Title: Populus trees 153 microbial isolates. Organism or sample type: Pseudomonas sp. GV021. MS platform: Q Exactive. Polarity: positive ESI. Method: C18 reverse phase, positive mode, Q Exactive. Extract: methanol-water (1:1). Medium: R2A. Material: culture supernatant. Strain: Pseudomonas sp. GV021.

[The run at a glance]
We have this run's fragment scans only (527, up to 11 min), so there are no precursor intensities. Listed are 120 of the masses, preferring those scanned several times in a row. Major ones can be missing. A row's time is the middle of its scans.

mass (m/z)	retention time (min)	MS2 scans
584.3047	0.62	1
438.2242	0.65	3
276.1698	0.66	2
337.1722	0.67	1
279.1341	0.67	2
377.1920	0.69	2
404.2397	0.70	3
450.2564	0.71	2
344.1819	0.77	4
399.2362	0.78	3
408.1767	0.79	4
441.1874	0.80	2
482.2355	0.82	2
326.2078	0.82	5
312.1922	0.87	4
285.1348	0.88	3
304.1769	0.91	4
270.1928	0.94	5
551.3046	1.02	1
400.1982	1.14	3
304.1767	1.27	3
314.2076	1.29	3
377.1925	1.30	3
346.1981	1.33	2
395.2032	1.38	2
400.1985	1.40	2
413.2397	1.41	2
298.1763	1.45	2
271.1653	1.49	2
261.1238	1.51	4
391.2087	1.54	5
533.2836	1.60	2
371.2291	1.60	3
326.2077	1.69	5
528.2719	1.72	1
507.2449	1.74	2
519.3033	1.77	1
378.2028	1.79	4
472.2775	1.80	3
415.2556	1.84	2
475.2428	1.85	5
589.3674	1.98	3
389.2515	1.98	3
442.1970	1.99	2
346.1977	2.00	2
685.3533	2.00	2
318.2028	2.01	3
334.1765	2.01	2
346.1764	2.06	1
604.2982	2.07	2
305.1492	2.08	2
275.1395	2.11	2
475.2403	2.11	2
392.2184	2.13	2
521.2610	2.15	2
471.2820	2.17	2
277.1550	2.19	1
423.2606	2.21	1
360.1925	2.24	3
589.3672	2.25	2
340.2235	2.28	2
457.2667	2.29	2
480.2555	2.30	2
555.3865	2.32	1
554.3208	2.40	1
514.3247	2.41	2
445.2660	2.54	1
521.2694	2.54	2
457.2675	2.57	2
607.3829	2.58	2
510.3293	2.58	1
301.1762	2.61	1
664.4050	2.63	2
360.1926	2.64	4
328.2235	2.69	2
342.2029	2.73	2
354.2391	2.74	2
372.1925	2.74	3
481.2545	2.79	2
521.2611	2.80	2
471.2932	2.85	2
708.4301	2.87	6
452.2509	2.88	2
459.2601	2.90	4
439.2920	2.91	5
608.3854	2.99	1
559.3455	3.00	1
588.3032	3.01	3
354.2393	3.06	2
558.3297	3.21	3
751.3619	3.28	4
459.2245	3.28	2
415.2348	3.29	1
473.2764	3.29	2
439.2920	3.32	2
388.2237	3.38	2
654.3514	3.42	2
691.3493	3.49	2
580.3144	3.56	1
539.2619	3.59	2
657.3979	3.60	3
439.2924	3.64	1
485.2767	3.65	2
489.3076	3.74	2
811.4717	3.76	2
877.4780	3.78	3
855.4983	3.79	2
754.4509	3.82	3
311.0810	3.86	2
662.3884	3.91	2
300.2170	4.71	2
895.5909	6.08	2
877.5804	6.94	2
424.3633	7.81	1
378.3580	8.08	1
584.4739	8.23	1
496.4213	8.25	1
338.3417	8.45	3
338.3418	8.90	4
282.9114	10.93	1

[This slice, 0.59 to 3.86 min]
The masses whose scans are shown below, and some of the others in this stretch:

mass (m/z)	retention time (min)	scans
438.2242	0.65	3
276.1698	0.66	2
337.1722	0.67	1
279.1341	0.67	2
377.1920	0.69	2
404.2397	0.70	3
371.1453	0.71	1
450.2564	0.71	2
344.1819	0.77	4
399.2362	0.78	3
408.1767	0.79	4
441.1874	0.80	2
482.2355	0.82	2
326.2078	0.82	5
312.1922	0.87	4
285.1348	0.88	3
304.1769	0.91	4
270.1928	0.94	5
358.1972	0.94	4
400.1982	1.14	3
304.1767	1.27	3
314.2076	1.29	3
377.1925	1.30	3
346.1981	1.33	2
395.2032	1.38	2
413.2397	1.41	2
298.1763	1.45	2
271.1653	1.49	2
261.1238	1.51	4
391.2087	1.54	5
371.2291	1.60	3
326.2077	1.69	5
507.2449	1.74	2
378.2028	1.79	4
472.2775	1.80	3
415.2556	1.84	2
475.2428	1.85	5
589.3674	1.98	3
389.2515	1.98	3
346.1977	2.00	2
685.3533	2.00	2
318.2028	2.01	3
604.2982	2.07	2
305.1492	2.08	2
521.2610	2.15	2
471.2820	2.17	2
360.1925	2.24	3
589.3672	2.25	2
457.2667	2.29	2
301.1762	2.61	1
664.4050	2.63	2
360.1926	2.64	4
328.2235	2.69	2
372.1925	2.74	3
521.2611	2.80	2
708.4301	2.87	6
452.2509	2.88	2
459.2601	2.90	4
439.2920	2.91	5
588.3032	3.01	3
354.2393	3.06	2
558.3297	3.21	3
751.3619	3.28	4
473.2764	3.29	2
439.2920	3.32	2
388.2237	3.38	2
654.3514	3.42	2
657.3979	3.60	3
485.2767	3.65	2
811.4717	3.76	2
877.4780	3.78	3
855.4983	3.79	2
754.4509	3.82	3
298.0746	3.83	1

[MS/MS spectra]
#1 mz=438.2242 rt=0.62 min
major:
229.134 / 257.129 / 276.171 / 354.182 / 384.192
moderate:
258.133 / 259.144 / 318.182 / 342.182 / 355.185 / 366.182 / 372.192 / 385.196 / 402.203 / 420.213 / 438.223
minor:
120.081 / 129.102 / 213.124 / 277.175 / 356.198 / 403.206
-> Ion C21H32N3O7+, likely [M+H]+ of C21H31N3O7; structure open. Confidence 0.75.
Peaks:
- 438.223 C21H32N3O7+ (precursor)
- 420.213 C21H30N3O6+ (H2O lost)
- 402.203 C21H28N3O5+ (2 H2O lost)
- 384.192 C21H26N3O4+ (3 H2O lost)
- 372.192 C20H26N3O4+
- 366.182 C21H24N3O3+
- 354.182 C20H24N3O3+
- 342.182 C19H24N3O3+
- 318.182 C17H24N3O3+ (C4H8O4 lost)
- 276.171 C15H22N3O2+ (C6H10O5 lost)
- 259.144 C15H19N2O2+ (C6H13NO5 lost)
- 257.129 C15H17N2O2+ (C6H15NO5 lost)
- 229.134 C14H17N2O+
- 213.124 C10H17N2O3+

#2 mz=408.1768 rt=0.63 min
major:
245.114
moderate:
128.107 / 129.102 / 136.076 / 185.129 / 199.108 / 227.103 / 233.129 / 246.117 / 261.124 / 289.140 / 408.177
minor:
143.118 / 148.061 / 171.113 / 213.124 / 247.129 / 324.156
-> [M+H]+ of C19H25N3O7; a weak lead is Tyr-Pro-Glu, NC(Cc1ccc(O)cc1)C(=O)N1CCCC1C(=O)NC(CCC(=O)O)C(=O)O or something close to it. Confidence 0.52.
Peaks:
- 408.177 C19H26N3O7+ (precursor)
- 289.140 C12H21N2O6+ (C7H5NO lost)
- 261.124 C14H17N2O3+ (C5H9NO4 lost)
- 245.114 C10H17N2O5+ (C9H9NO2 lost)
- 233.129 C13H17N2O2+ (C6H9NO5 lost)
- 227.103 C10H15N2O4+ (C9H11NO3 lost)
- 213.124 C10H17N2O3+ (C9H9NO4 lost)
- 199.108 C9H15N2O3+
- 185.129 C9H17N2O2+
- 136.076 C8H10NO+
- 128.107 C7H14NO+
Structure candidates for C19H25N3O7 [M+H]+, most likely first:
- Tyr-Pro-Glu, NC(Cc1ccc(O)cc1)C(=O)N1CCCC1C(=O)NC(CCC(=O)O)C(=O)O, p=0.34
- not listed, p=0.66

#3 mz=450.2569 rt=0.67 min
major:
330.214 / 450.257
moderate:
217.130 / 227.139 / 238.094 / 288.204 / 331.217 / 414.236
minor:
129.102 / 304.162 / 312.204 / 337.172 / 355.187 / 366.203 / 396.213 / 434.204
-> Formula: undetermined. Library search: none.

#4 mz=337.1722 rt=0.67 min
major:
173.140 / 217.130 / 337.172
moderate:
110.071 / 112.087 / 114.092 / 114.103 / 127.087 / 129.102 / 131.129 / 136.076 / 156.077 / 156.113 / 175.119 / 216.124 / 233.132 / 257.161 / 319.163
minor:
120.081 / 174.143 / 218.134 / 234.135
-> Formula C12H24N4O7 ([M+H]+), rings plus double bonds: 3. No structure assigned.
Peaks:
- 337.172 C12H25N4O7+ (precursor)
- 257.161 C11H21N4O3+ (CH4O4 lost)
- 234.135 C10H20NO5+ (C2H5N3O2 lost)
- 217.130 C8H17N4O3+ (C4H8O4 lost)
- 216.124 C10H18NO4+ (C2H7N3O3 lost)
- 175.119 C6H15N4O2+ (C6H10O5 lost)
- 173.140 C7H17N4O+ (C5H8O6 lost)
- 156.113 C7H14N3O+ (C5H11NO6 lost)
- 156.077 C6H10N3O2+ (C6H15NO5 lost)
- 136.076 C8H10NO+
- 131.129 C5H15N4+
- 127.087 C6H11N2O+
- 114.103 C5H12N3+
- 114.092 C6H12NO+
- 112.087 C5H10N3+
- 110.071 C5H8N3+

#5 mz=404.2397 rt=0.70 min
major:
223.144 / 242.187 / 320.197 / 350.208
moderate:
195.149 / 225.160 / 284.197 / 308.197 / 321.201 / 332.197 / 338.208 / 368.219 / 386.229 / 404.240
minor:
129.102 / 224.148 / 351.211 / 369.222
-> Ion C18H34N3O7+, likely [M+H]+ of C18H33N3O7; structure open. Confidence 0.81.
Peaks:
- 404.240 C18H34N3O7+ (precursor)
- 386.229 C18H32N3O6+ (H2O lost)
- 368.219 C18H30N3O5+ (2 H2O lost)
- 350.208 C18H28N3O4+ (3 H2O lost)
- 338.208 C17H28N3O4+
- 332.197 C18H26N3O3+
- 320.197 C17H26N3O3+
- 308.197 C16H26N3O3+
- 284.197 C14H26N3O3+ (C4H8O4 lost)
- 242.187 C12H24N3O2+ (C6H10O5 lost)
- 225.160 C12H21N2O2+ (C6H13NO5 lost)
- 223.144 C12H19N2O2+ (C6H15NO5 lost)
- 195.149 C11H19N2O+

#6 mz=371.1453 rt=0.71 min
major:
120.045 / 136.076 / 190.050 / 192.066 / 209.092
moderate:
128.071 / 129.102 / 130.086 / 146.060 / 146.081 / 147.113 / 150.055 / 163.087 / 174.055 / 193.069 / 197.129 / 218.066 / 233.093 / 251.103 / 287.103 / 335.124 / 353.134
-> Ion C16H23N2O8+, likely [M+H]+ of C16H22N2O8; structure open. Confidence 0.94. Likely class: Organooxygen compounds.
Peaks:
- 353.134 C16H21N2O7+ (H2O lost)
- 335.124 C16H19N2O6+ (2 H2O lost)
- 287.103 C15H15N2O4+
- 251.103 C12H15N2O4+ (C4H8O4 lost)
- 233.093 C12H13N2O3+ (C4H10O5 lost)
- 218.066 C8H12NO6+ (C8H11NO2 lost)
- 209.092 C10H13N2O3+ (C6H10O5 lost)
- 197.129 C10H17N2O2+ (C6H6O6 lost)
- 192.066 C10H10NO3+ (C6H13NO5 lost)
- 190.050 C10H8NO3+ (C6H15NO5 lost)
- 174.055 C10H8NO2+ (C6H15NO6 lost)
- 163.087 C9H11N2O+
- 150.055 C8H8NO2+
- 147.113 C6H15N2O2+
- 146.081 C6H12NO3+
- 146.060 C9H8NO+
- 136.076 C8H10NO+
- 130.086 C6H12NO2+
- 128.071 C6H10NO2+
- 120.045 C7H6NO+
Structure candidates for C16H22N2O8 [M+H]+, most likely first:
- NC(CC(=O)c1ccccc1NC1OC(CO)C(O)C(O)C1O)C(=O)O, p=0.19
- Nc1ccccc1C(=O)CC(NC1OC(CO)C(O)C(O)C1O)C(=O)O (in silico), p=0.09
- Nc1ccccc1C(=O)CC(NCC(=O)C(O)C(O)C(O)CO)C(=O)O (in silico), p=0.03
- not listed, p=0.69

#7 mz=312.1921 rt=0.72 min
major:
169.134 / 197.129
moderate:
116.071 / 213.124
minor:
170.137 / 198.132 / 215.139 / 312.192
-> [M+H]+ of C15H25N3O4; a weak lead is Pro-Val-Pro, CC(C)C(NC(=O)C1CCCN1)C(=O)N1CCCC1C(=O)O or something close to it. Confidence 0.52. Likely class: Carboxylic acids and derivatives.
Peaks:
- 312.192 C15H26N3O4+ (precursor)
- 215.139 C10H19N2O3+ (C5H7NO lost)
- 213.124 C10H17N2O3+ (C5H9NO lost)
- 197.129 C10H17N2O2+ (C5H9NO2 lost)
- 169.134 C9H17N2O+ (C6H9NO3 lost)
- 116.071 C5H10NO2+ (C10H16N2O2 lost)
Structure candidates for C15H25N3O4 [M+H]+, most likely first:
- Pro-Val-Pro, CC(C)C(NC(=O)C1CCCN1)C(=O)N1CCCC1C(=O)O, p=0.42
- Val-pro-pro, CC(C)C(N)C(=O)N1CCCC1C(=O)N1CCCC1C(=O)O, p=0.11
- not listed, p=0.47

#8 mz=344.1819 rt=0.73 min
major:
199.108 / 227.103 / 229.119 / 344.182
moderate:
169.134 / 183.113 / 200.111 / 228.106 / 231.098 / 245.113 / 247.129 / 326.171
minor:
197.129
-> [M+H]+ of C15H25N3O6; a weak lead is Pro-Glu-Val, CC(C)C(NC(=O)C(CCC(=O)O)NC(=O)C1CCCN1)C(=O)O or something close to it. Confidence 0.63. Likely class: Carboxylic acids and derivatives.
Peaks:
- 344.182 C15H26N3O6+ (precursor)
- 326.171 C15H24N3O5+ (H2O lost)
- 247.129 C10H19N2O5+ (C5H7NO lost)
- 245.113 C10H17N2O5+ (C5H9NO lost)
- 231.098 C9H15N2O5+ (C6H11NO lost)
- 229.119 C10H17N2O4+ (C5H9NO2 lost)
- 227.103 C10H15N2O4+ (C5H11NO2 lost)
- 199.108 C9H15N2O3+ (C6H11NO3 lost)
- 183.113 C9H15N2O2+ (C6H11NO4 lost)
- 169.134 C9H17N2O+ (C6H9NO5 lost)

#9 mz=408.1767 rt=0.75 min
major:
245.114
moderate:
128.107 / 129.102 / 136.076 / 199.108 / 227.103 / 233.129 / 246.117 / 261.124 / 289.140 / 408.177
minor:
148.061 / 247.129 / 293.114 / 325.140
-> [M+H]+ of C19H25N3O7; a weak lead is Tyr-Pro-Glu, NC(Cc1ccc(O)cc1)C(=O)N1CCCC1C(=O)NC(CCC(=O)O)C(=O)O or something close to it. Confidence 0.52.
Peaks:
- 408.177 C19H26N3O7+ (precursor)
- 325.140 C15H21N2O6+ (C4H5NO lost)
- 293.114 C14H17N2O5+ (C5H9NO2 lost)
- 289.140 C12H21N2O6+ (C7H5NO lost)
- 261.124 C14H17N2O3+ (C5H9NO4 lost)
- 245.114 C10H17N2O5+ (C9H9NO2 lost)
- 233.129 C13H17N2O2+ (C6H9NO5 lost)
- 227.103 C10H15N2O4+ (C9H11NO3 lost)
- 199.108 C9H15N2O3+
- 136.076 C8H10NO+
- 128.107 C7H14NO+
Structure candidates for C19H25N3O7 [M+H]+, most likely first:
- Tyr-Pro-Glu, NC(Cc1ccc(O)cc1)C(=O)N1CCCC1C(=O)NC(CCC(=O)O)C(=O)O, p=0.34
- not listed, p=0.66

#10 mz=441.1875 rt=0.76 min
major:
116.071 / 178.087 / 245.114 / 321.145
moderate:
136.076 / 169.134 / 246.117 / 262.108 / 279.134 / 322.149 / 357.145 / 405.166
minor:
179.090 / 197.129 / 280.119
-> Ion C20H29N2O9+, likely [M+H]+ of C20H28N2O9; structure open. A better scan would help confirm this. Confidence 0.82.
Peaks:
- 405.166 C20H25N2O7+ (2 H2O lost)
- 357.145 C19H21N2O5+
- 321.145 C16H21N2O5+ (C4H8O4 lost)
- 279.134 C14H19N2O4+ (C6H10O5 lost)
- 262.108 C14H16NO4+ (C6H13NO5 lost)
- 245.114 C10H17N2O5+ (C10H12O4 lost)
- 197.129 C10H17N2O2+
- 178.087 C10H12NO2+
- 169.134 C9H17N2O+
- 136.076 C8H10NO+
- 116.071 C5H10NO2+

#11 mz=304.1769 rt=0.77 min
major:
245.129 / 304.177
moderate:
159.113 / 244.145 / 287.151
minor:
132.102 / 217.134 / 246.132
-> [M+H]+ of C15H21N5O2; a weak lead is N=C(N)NCCCC1NC(=O)C(Cc2ccccc2)NC1=O or something close to it. Confidence 0.64.
Peaks:
- 304.177 C15H22N5O2+ (precursor)
- 287.151 C15H19N4O2+ (NH3 lost)
- 245.129 C14H17N2O2+ (CH5N3 lost)
- 244.145 C14H18N3O+ (CH4N2O lost)
- 217.134 C13H17N2O+ (C2H5N3O lost)
- 159.113 C7H15N2O2+ (C8H7N3 lost)

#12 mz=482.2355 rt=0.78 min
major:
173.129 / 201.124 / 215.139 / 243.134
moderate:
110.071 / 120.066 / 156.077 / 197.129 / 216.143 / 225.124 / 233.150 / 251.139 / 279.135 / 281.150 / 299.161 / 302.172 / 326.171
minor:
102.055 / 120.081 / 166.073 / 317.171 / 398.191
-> Best ion formula, uncertain: C19H36N3O11+. Confidence 0.68.
Peaks:
- 317.171 C14H25N2O6+ (C5H11NO5 lost)
- 302.172 C13H24N3O5+ (C6H12O6 lost)
- 299.161 C14H23N2O5+ (C5H13NO6 lost)
- 251.139 C13H19N2O3+
- 243.134 C11H19N2O4+
- 233.150 C10H21N2O4+
- 225.124 C11H17N2O3+
- 215.139 C10H19N2O3+
- 201.124 C9H17N2O3+
- 197.129 C10H17N2O2+
- 173.129 C8H17N2O2+
- 156.077 C6H10N3O2+
- 110.071 C5H8N3+
- 102.055 C4H8NO2+

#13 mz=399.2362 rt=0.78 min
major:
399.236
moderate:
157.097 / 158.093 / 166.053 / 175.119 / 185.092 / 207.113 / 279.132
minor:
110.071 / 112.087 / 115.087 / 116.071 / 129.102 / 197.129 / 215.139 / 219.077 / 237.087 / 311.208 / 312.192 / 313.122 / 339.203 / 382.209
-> Ion C17H31N6O5+, likely [M+H]+ of C17H30N6O5; structure open. A better scan would help confirm this. Confidence 0.78.
Peaks:
- 399.236 C17H31N6O5+ (precursor)
- 382.209 C17H28N5O5+ (NH3 lost)
- 339.203 C16H27N4O4+ (CH4N2O lost)
- 312.192 C15H26N3O4+ (C2H5N3O lost)
- 311.208 C15H27N4O3+ (C2H4N2O2 lost)
- 279.132 C12H17N5O3+•
- 237.087 C11H13N2O4+ (C6H18N4O lost)
- 219.077 C11H11N2O3+
- 215.139 C10H19N2O3+ (C7H12N4O2 lost)
- 207.113 C11H15N2O2+ (C6H16N4O3 lost)
- 197.129 C10H17N2O2+
- 185.092 C8H13N2O3+
- 175.119 C6H15N4O2+
- 166.053 C11H6N2+•
- 158.093 C6H12N3O2+
- 157.097 C7H13N2O2+
- 116.071 C5H10NO2+
- 115.087 C5H11N2O+
- 112.087 C5H10N3+
- 110.071 C5H8N3+

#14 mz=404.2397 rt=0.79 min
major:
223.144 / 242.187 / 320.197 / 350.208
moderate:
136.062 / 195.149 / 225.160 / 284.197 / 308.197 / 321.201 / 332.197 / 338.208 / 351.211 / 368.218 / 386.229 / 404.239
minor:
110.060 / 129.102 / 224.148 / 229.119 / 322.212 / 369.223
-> Ion C18H34N3O7+, likely [M+H]+ of C18H33N3O7; structure open. Confidence 0.80.
Peaks:
- 404.239 C18H34N3O7+ (precursor)
- 386.229 C18H32N3O6+ (H2O lost)
- 368.218 C18H30N3O5+ (2 H2O lost)
- 350.208 C18H28N3O4+ (3 H2O lost)
- 338.208 C17H28N3O4+
- 332.197 C18H26N3O3+
- 320.197 C17H26N3O3+
- 308.197 C16H26N3O3+
- 284.197 C14H26N3O3+ (C4H8O4 lost)
- 242.187 C12H24N3O2+ (C6H10O5 lost)
- 225.160 C12H21N2O2+ (C6H13NO5 lost)
- 223.144 C12H19N2O2+ (C6H15NO5 lost)
- 195.149 C11H19N2O+
- 110.060 C6H8NO+

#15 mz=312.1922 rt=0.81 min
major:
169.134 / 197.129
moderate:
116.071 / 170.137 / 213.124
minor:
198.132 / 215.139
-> [M+H]+ of C15H25N3O4; a weak lead is Pro-Val-Pro, CC(C)C(NC(=O)C1CCCN1)C(=O)N1CCCC1C(=O)O or something close to it. Confidence 0.52. Likely class: Carboxylic acids and derivatives.
Peaks:
- 215.139 C10H19N2O3+ (C5H7NO lost)
- 213.124 C10H17N2O3+ (C5H9NO lost)
- 197.129 C10H17N2O2+ (C5H9NO2 lost)
- 169.134 C9H17N2O+ (C6H9NO3 lost)
- 116.071 C5H10NO2+ (C10H16N2O2 lost)
Structure candidates for C15H25N3O4 [M+H]+, most likely first:
- Pro-Val-Pro, CC(C)C(NC(=O)C1CCCN1)C(=O)N1CCCC1C(=O)O, p=0.42
- Val-pro-pro, CC(C)C(N)C(=O)N1CCCC1C(=O)N1CCCC1C(=O)O, p=0.11
- not listed, p=0.47

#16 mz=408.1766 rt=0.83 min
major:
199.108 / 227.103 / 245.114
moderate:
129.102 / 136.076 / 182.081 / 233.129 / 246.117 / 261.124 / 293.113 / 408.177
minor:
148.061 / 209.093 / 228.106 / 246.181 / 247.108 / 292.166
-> [M+H]+ of C19H25N3O7; a weak lead is Pro-Glu-Tyr, O=C(O)CCC(NC(=O)C1CCCN1)C(=O)NC(Cc1ccc(O)cc1)C(=O)O or something close to it. Confidence 0.52.
Peaks:
- 408.177 C19H26N3O7+ (precursor)
- 293.113 C14H17N2O5+ (C5H9NO2 lost)
- 292.166 C15H22N3O3+ (C4H4O4 lost)
- 261.124 C14H17N2O3+ (C5H9NO4 lost)
- 247.108 C13H15N2O3+ (C6H11NO4 lost)
- 245.114 C10H17N2O5+ (C9H9NO2 lost)
- 233.129 C13H17N2O2+ (C6H9NO5 lost)
- 227.103 C10H15N2O4+ (C9H11NO3 lost)
- 199.108 C9H15N2O3+
- 182.081 C9H12NO3+
- 148.061 C5H10NO4+
- 136.076 C8H10NO+
Structure candidates for C19H25N3O7 [M+H]+, most likely first:
- Pro-Glu-Tyr, O=C(O)CCC(NC(=O)C1CCCN1)C(=O)NC(Cc1ccc(O)cc1)C(=O)O, p=0.30
- not listed, p=0.70

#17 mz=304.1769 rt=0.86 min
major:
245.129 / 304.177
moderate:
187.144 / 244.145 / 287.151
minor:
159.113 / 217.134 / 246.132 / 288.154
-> [M+H]+ of C15H21N5O2; a weak lead is N=C(N)NCCCC1NC(=O)C(Cc2ccccc2)NC1=O or something close to it. Confidence 0.65. Likely class: Carboxylic acids and derivatives.
Peaks:
- 304.177 C15H22N5O2+ (precursor)
- 287.151 C15H19N4O2+ (NH3 lost)
- 245.129 C14H17N2O2+ (CH5N3 lost)
- 244.145 C14H18N3O+ (CH4N2O lost)
- 217.134 C13H17N2O+ (C2H5N3O lost)
- 187.144 C9H19N2O2+ (C6H3N3 lost)
- 159.113 C7H15N2O2+ (C8H7N3 lost)

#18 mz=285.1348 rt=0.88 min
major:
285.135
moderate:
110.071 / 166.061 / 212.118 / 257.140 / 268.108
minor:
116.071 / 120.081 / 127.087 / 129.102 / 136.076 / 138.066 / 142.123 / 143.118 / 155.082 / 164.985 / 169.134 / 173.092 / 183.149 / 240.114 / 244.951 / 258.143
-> [M+H]+ of C15H16N4O2; a weak lead is CYCLO(-HIS-PHE), O=C1NC(Cc2cnc[nH]2)C(=O)NC1Cc1ccccc1 or something close to it. Confidence 0.63. Likely class: Carboxylic acids and derivatives.
Peaks:
- 285.135 C15H17N4O2+ (precursor)
- 268.108 C15H14N3O2+ (NH3 lost)
- 257.140 C14H17N4O+ (CO lost)
- 240.114 C14H14N3O+ (CH3NO lost)
- 212.118 C13H14N3+ (C2H3NO2 lost)
- 166.061 C7H8N3O2+ (C8H9N lost)
- 155.082 C7H11N2O2+ (C8H6N2 lost)
- 138.066 C6H8N3O+ (C9H9NO lost)
- 136.076 C8H10NO+ (C7H7N3O lost)
- 127.087 C6H11N2O+ (C9H6N2O lost)
- 116.071 C5H10NO2+ (C10H7N3 lost)
- 110.071 C5H8N3+ (C10H9NO2 lost)

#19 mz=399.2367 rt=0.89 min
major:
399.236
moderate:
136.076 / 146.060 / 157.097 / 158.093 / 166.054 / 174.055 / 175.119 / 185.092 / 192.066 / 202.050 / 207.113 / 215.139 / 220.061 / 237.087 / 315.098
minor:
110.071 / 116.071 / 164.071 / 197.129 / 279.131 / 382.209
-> Ion C17H31N6O5+, likely [M+H]+ of C17H30N6O5; structure open. A better scan would help confirm this. Confidence 0.73.
Peaks:
- 399.236 C17H31N6O5+ (precursor)
- 382.209 C17H28N5O5+ (NH3 lost)
- 237.087 C11H13N2O4+ (C6H18N4O lost)
- 215.139 C10H19N2O3+ (C7H12N4O2 lost)
- 207.113 C11H15N2O2+ (C6H16N4O3 lost)
- 202.050 C11H8NO3+
- 197.129 C10H17N2O2+
- 192.066 C10H10NO3+
- 185.092 C8H13N2O3+
- 175.119 C6H15N4O2+
- 174.055 C10H8NO2+
- 166.054 C11H6N2+•
- 164.071 C9H10NO2+
- 158.093 C6H12N3O2+
- 157.097 C7H13N2O2+
- 146.060 C9H8NO+
- 136.076 C8H10NO+
- 116.071 C5H10NO2+
- 110.071 C5H8N3+

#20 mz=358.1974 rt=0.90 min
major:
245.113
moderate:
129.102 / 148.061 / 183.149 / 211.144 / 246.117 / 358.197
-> [M+H]+ of C16H27N3O6; a weak lead is Ile-Pro-Glu, CCC(C)C(N)C(=O)N1CCCC1C(=O)NC(CCC(=O)O)C(=O)O or something close to it. Confidence 0.52.
Peaks:
- 358.197 C16H28N3O6+ (precursor)
- 245.113 C10H17N2O5+ (C6H11NO lost)
- 211.144 C11H19N2O2+ (C5H9NO4 lost)
- 183.149 C10H19N2O+ (C6H9NO5 lost)
- 148.061 C5H10NO4+
Structure candidates for C16H27N3O6 [M+H]+, most likely first:
- Ile-Pro-Glu, CCC(C)C(N)C(=O)N1CCCC1C(=O)NC(CCC(=O)O)C(=O)O, p=0.16
- Leu-Pro-Glu, CC(C)CC(N)C(=O)N1CCCC1C(=O)NC(CCC(=O)O)C(=O)O, p=0.10
- not listed, p=0.74

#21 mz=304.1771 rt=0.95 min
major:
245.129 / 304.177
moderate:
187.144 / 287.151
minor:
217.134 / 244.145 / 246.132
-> [M+H]+ of C15H21N5O2; a weak lead is N=C(N)NCCCC1NC(=O)C(Cc2ccccc2)NC1=O or something close to it. Confidence 0.65.
Peaks:
- 304.177 C15H22N5O2+ (precursor)
- 287.151 C15H19N4O2+ (NH3 lost)
- 245.129 C14H17N2O2+ (CH5N3 lost)
- 244.145 C14H18N3O+ (CH4N2O lost)
- 217.134 C13H17N2O+ (C2H5N3O lost)
- 187.144 C9H19N2O2+ (C6H3N3 lost)

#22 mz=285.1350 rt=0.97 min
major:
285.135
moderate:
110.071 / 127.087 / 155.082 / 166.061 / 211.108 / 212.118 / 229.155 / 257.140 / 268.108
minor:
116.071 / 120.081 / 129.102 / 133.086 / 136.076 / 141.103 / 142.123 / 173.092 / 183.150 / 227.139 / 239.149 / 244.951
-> Best ion formula, uncertain: C15H17N4O2+. Confidence 0.55.
Peaks:
- 285.135 C15H17N4O2+ (precursor)
- 268.108 C15H14N3O2+ (NH3 lost)
- 257.140 C14H17N4O+ (CO lost)
- 212.118 C13H14N3+ (C2H3NO2 lost)
- 166.061 C7H8N3O2+ (C8H9N lost)
- 155.082 C7H11N2O2+ (C8H6N2 lost)
- 141.103 C7H13N2O+ (C8H4N2O lost)
- 136.076 C8H10NO+ (C7H7N3O lost)
- 127.087 C6H11N2O+ (C9H6N2O lost)
- 116.071 C5H10NO2+ (C10H7N3 lost)
- 110.071 C5H8N3+ (C10H9NO2 lost)
Structure candidates, most likely first:
- CYCLO(-HIS-PHE), O=C1NC(Cc2cnc[nH]2)C(=O)NC1Cc1ccccc1 as [M+H]+, p=0.27
- Phe-his, NC(Cc1ccccc1)C(=O)NC(Cc1cnc[nH]1)C(=O)O as [M+H-H2O]+, p=0.09
- not listed, p=0.64

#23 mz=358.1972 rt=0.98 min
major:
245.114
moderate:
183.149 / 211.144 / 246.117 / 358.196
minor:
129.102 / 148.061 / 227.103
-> [M+H]+ of C16H27N3O6; a weak lead is Ile-Pro-Glu, CCC(C)C(N)C(=O)N1CCCC1C(=O)NC(CCC(=O)O)C(=O)O or something close to it. Confidence 0.52.
Peaks:
- 358.196 C16H28N3O6+ (precursor)
- 245.114 C10H17N2O5+ (C6H11NO lost)
- 211.144 C11H19N2O2+ (C5H9NO4 lost)
- 183.149 C10H19N2O+ (C6H9NO5 lost)
Structure candidates for C16H27N3O6 [M+H]+, most likely first:
- Ile-Pro-Glu, CCC(C)C(N)C(=O)N1CCCC1C(=O)NC(CCC(=O)O)C(=O)O, p=0.16
- Leu-Pro-Glu, CC(C)CC(N)C(=O)N1CCCC1C(=O)NC(CCC(=O)O)C(=O)O, p=0.10
- not listed, p=0.74

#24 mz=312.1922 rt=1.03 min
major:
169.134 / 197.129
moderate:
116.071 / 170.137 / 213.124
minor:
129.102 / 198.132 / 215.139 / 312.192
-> [M+H]+ of C15H25N3O4; a weak lead is Pro-Val-Pro, CC(C)C(NC(=O)C1CCCN1)C(=O)N1CCCC1C(=O)O or something close to it. Confidence 0.52. Likely class: Carboxylic acids and derivatives.
Peaks:
- 312.192 C15H26N3O4+ (precursor)
- 213.124 C10H17N2O3+ (C5H9NO lost)
- 197.129 C10H17N2O2+ (C5H9NO2 lost)
- 169.134 C9H17N2O+ (C6H9NO3 lost)
- 116.071 C5H10NO2+ (C10H16N2O2 lost)
Structure candidates for C15H25N3O4 [M+H]+, most likely first:
- Pro-Val-Pro, CC(C)C(NC(=O)C1CCCN1)C(=O)N1CCCC1C(=O)O, p=0.42
- Val-pro-pro, CC(C)C(N)C(=O)N1CCCC1C(=O)N1CCCC1C(=O)O, p=0.11
- not listed, p=0.47

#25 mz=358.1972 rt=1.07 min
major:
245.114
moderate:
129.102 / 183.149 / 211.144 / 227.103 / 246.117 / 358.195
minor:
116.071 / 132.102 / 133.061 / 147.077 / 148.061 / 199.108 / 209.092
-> [M+H]+ of C16H27N3O6; a weak lead is Ile-Pro-Glu, CCC(C)C(N)C(=O)N1CCCC1C(=O)NC(CCC(=O)O)C(=O)O or something close to it. Confidence 0.52.
Peaks:
- 358.195 C16H28N3O6+ (precursor)
- 245.114 C10H17N2O5+ (C6H11NO lost)
- 227.103 C10H15N2O4+ (C6H13NO2 lost)
- 211.144 C11H19N2O2+ (C5H9NO4 lost)
- 209.092 C10H13N2O3+ (C6H15NO3 lost)
- 183.149 C10H19N2O+ (C6H9NO5 lost)
- 132.102 C6H14NO2+
Structure candidates for C16H27N3O6 [M+H]+, most likely first:
- Ile-Pro-Glu, CCC(C)C(N)C(=O)N1CCCC1C(=O)NC(CCC(=O)O)C(=O)O, p=0.16
- Leu-Pro-Glu, CC(C)CC(N)C(=O)N1CCCC1C(=O)NC(CCC(=O)O)C(=O)O, p=0.10
- not listed, p=0.74

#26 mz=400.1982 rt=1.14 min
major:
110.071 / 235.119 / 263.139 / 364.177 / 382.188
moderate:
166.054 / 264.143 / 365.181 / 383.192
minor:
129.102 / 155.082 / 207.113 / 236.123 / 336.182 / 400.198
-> [M+H]+ of C20H25N5O4; a weak lead is NC(Cc1cnc[nH]1)C(=O)N1CCCC1C(=O)NC(Cc1ccccc1)C(=O)O or something close to it. Confidence 0.63. Likely class: Polypeptides.
Peaks:
- 400.198 C20H26N5O4+ (precursor)
- 382.188 C20H24N5O3+ (H2O lost)
- 364.177 C20H22N5O2+ (2 H2O lost)
- 263.139 C14H19N2O3+ (C6H7N3O lost)
- 235.119 C11H15N4O2+ (C9H11NO2 lost)
- 110.071 C5H8N3+

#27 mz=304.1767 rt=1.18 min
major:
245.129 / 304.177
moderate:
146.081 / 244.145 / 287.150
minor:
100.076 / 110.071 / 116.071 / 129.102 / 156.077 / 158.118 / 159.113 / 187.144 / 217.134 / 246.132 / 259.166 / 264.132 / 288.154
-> [M+H]+ of C15H21N5O2; a weak lead is N=C(N)NCCCC1NC(=O)C(Cc2ccccc2)NC1=O or something close to it. Confidence 0.65. Likely class: Carboxylic acids and derivatives.
Peaks:
- 304.177 C15H22N5O2+ (precursor)
- 287.150 C15H19N4O2+ (NH3 lost)
- 245.129 C14H17N2O2+ (CH5N3 lost)
- 244.145 C14H18N3O+ (CH4N2O lost)
- 217.134 C13H17N2O+ (C2H5N3O lost)
- 187.144 C9H19N2O2+ (C6H3N3 lost)
- 158.118 C8H16NO2+ (C7H6N4 lost)
- 156.077 C6H10N3O2+ (C9H12N2 lost)
- 100.076 C5H10NO+

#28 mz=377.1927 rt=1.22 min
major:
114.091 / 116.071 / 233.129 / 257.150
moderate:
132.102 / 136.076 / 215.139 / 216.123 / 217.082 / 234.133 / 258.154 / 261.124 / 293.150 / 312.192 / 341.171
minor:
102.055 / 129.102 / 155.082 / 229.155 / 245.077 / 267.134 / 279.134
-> Best ion formula, uncertain: C16H29N2O8+. A better scan would help confirm this. Confidence 0.65.
Peaks:
- 341.171 C16H25N2O6+ (2 H2O lost)
- 293.150 C15H21N2O4+
- 279.134 C14H19N2O4+
- 261.124 C14H17N2O3+
- 257.150 C12H21N2O4+ (C4H8O4 lost)
- 245.077 C9H13N2O6+ (C7H16O2 lost)
- 233.129 C13H17N2O2+
- 217.082 C8H13N2O5+ (C8H16O3 lost)
- 216.123 C10H18NO4+ (C6H11NO4 lost)
- 215.139 C10H19N2O3+ (C6H10O5 lost)
- 136.076 C8H10NO+
- 132.102 C6H14NO2+
- 116.071 C5H10NO2+
- 114.091 C6H12NO+

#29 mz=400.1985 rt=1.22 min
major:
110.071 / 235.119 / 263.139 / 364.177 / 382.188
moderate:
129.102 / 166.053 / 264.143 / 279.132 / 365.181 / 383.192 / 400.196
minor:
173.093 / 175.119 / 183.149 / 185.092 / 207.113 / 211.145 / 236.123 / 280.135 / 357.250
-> [M+H]+ of C20H25N5O4; a weak lead is NC(Cc1cnc[nH]1)C(=O)N1CCCC1C(=O)NC(Cc1ccccc1)C(=O)O or something close to it. Confidence 0.62. Likely class: Polypeptides.
Peaks:
- 400.196 C20H26N5O4+ (precursor)
- 382.188 C20H24N5O3+ (H2O lost)
- 364.177 C20H22N5O2+ (2 H2O lost)
- 279.132 C12H17N5O3+•
- 263.139 C14H19N2O3+ (C6H7N3O lost)
- 235.119 C11H15N4O2+ (C9H11NO2 lost)
- 173.093 C7H13N2O3+
- 110.071 C5H8N3+

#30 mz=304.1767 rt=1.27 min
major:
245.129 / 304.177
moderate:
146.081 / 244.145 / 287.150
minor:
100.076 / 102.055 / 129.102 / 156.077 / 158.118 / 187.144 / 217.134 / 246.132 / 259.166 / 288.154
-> [M+H]+ of C15H21N5O2; a weak lead is N=C(N)NCCCC1NC(=O)C(Cc2ccccc2)NC1=O or something close to it. Confidence 0.65. Likely class: Carboxylic acids and derivatives.
Peaks:
- 304.177 C15H22N5O2+ (precursor)
- 287.150 C15H19N4O2+ (NH3 lost)
- 245.129 C14H17N2O2+ (CH5N3 lost)
- 244.145 C14H18N3O+ (CH4N2O lost)
- 217.134 C13H17N2O+ (C2H5N3O lost)
- 187.144 C9H19N2O2+ (C6H3N3 lost)
- 100.076 C5H10NO+

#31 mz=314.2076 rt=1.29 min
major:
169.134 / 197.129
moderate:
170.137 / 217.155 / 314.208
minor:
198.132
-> Likely Pro-Val-Val, CC(C)C(NC(=O)C(NC(=O)C1CCCN1)C(C)C)C(=O)O or a close isomer (C15H27N3O4, [M+H]+). Confidence 0.79. Likely class: Polypeptides.
Peaks:
- 314.208 C15H28N3O4+ (precursor)
- 217.155 C10H21N2O3+ (C5H7NO lost)
- 197.129 C10H17N2O2+ (C5H11NO2 lost)
- 169.134 C9H17N2O+ (C6H11NO3 lost)

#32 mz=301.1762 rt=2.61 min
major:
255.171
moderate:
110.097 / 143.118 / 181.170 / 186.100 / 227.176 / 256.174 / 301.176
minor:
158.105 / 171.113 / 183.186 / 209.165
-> Ion C14H25N2O5+, likely [M+H]+ of C14H24N2O5; structure open. Confidence 0.89. Likely class: Carboxylic acids and derivatives.
Peaks:
- 301.176 C14H25N2O5+ (precursor)
- 255.171 C13H23N2O3+ (CH2O2 lost)
- 227.176 C12H23N2O2+ (C2H2O3 lost)
- 181.170 C11H21N2+ (C3H4O5 lost)
- 143.118 C7H15N2O+ (C7H10O4 lost)
- 110.097 C7H12N+ (C7H13NO5 lost)

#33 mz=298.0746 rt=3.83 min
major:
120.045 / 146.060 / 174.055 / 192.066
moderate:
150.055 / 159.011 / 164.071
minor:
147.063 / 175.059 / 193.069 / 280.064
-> Ion C13H16NO5S+, likely [M+H]+ of C13H15NO5S; structure open. Confidence 0.97. Likely class: Organooxygen compounds.
Peaks:
- 192.066 C10H10NO3+ (C3H6O2S lost)
- 174.055 C10H8NO2+ (C3H8O3S lost)
- 164.071 C9H10NO2+ (C4H6O3S lost)
- 159.011 C6H7O3S+ (C7H9NO2 lost)
- 150.055 C8H8NO2+ (C5H8O3S lost)
- 146.060 C9H8NO+ (C4H8O4S lost)
- 120.045 C7H6NO+ (C6H10O4S lost)

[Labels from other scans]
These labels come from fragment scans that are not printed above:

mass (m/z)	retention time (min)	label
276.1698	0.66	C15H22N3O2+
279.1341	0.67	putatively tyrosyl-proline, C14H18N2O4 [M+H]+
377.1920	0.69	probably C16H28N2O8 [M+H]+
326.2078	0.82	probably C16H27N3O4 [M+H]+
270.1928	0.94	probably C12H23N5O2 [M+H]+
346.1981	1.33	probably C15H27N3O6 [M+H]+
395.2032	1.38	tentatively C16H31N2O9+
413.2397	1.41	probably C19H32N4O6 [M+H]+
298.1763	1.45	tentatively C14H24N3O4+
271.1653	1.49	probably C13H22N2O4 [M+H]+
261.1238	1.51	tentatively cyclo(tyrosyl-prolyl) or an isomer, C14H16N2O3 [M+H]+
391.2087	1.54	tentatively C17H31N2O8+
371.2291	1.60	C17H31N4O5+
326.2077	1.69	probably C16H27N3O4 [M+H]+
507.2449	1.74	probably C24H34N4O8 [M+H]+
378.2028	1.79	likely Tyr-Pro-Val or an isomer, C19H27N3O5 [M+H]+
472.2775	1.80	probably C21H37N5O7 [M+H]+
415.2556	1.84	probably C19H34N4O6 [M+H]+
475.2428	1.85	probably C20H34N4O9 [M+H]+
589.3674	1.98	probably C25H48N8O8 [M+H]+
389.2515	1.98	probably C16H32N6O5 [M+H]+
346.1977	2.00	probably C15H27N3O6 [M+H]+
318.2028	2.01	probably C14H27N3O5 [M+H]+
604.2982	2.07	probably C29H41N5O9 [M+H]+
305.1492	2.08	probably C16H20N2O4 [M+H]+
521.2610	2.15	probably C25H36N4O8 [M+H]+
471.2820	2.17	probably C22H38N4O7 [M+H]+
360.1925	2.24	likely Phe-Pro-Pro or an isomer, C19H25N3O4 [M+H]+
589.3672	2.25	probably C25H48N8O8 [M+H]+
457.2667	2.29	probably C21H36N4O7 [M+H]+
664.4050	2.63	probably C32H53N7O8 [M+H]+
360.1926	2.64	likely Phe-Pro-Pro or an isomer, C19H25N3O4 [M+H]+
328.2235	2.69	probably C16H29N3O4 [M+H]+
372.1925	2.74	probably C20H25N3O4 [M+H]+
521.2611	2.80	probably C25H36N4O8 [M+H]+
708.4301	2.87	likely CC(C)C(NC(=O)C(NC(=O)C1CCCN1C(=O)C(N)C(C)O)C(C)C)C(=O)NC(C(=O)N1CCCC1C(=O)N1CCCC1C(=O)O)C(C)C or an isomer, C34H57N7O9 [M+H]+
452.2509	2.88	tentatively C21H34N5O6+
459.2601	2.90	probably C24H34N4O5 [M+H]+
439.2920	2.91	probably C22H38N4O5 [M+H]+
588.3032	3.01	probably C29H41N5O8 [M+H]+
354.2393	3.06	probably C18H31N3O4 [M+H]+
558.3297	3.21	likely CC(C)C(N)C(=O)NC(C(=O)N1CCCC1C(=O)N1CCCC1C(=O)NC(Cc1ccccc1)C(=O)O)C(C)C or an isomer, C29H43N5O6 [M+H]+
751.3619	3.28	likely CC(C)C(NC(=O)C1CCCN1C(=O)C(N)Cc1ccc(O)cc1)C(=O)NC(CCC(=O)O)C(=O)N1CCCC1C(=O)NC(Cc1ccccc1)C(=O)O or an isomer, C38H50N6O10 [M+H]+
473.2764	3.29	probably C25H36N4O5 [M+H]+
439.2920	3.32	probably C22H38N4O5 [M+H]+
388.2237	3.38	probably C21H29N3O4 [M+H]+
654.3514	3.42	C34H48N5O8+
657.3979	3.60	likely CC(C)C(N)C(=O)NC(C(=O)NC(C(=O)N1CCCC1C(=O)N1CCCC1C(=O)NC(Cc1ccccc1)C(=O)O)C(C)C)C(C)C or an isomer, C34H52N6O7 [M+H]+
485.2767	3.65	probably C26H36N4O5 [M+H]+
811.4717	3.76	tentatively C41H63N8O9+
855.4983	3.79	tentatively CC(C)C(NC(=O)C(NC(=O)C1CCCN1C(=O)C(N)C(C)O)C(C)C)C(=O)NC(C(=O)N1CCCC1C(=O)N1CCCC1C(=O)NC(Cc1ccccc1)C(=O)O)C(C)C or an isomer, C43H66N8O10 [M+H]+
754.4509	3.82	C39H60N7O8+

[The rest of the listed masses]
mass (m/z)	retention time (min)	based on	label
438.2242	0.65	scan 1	probably C21H31N3O7 [M+H]+
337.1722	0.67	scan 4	probably C12H24N4O7 [M+H]+
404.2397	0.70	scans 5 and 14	probably C18H33N3O7 [M+H]+
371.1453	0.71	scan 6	probably C16H22N2O8 [M+H]+
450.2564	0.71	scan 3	no label
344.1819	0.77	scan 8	tentatively Pro-Glu-Val or an isomer, C15H25N3O6 [M+H]+
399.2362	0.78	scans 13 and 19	probably C17H30N6O5 [M+H]+
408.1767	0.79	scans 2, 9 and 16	tentatively Tyr-Pro-Glu or an isomer, C19H25N3O7 [M+H]+
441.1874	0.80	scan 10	probably C20H28N2O9 [M+H]+
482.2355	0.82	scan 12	tentatively C19H36N3O11+
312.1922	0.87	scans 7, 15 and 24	tentatively Pro-Val-Pro or an isomer, C15H25N3O4 [M+H]+
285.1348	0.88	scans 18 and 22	tentatively CYCLO(-HIS-PHE) or an isomer, C15H16N4O2 [M+H]+
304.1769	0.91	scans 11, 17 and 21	tentatively N=C(N)NCCCC1NC(=O)C(Cc2ccccc2)NC1=O or an isomer, C15H21N5O2 [M+H]+
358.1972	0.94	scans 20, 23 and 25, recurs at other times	tentatively Ile-Pro-Glu or an isomer, C16H27N3O6 [M+H]+ (perhaps background, or a peak's tail)
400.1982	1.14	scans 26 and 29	tentatively NC(Cc1cnc[nH]1)C(=O)N1CCCC1C(=O)NC(Cc1ccccc1)C(=O)O or an isomer, C20H25N5O4 [M+H]+
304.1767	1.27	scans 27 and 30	tentatively N=C(N)NCCCC1NC(=O)C(Cc2ccccc2)NC1=O or an isomer, C15H21N5O2 [M+H]+
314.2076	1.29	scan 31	likely Pro-Val-Val or an isomer, C15H27N3O4 [M+H]+
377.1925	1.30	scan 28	tentatively C16H29N2O8+
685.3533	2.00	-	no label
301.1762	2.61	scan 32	probably C14H24N2O5 [M+H]+
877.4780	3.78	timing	probably [M+Na]+ of the molecule that gives 855.4983 (C43H66N8O10)
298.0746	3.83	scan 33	probably C13H15NO5S [M+H]+

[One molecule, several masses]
- At 3.79 min, 2 masses probably come from one molecule, tentatively CC(C)C(NC(=O)C(NC(=O)C1CCCN1C(=O)C(N)C(C)O)C(C)C)C(=O)NC(C(=O)N1CCCC1C(=O)N1CCCC1C(=O)NC(Cc1ccccc1)C(=O)O)C(C)C or an isomer (C43H66N8O10): 855.4983 [M+H]+ and 877.4780 [M+Na]+.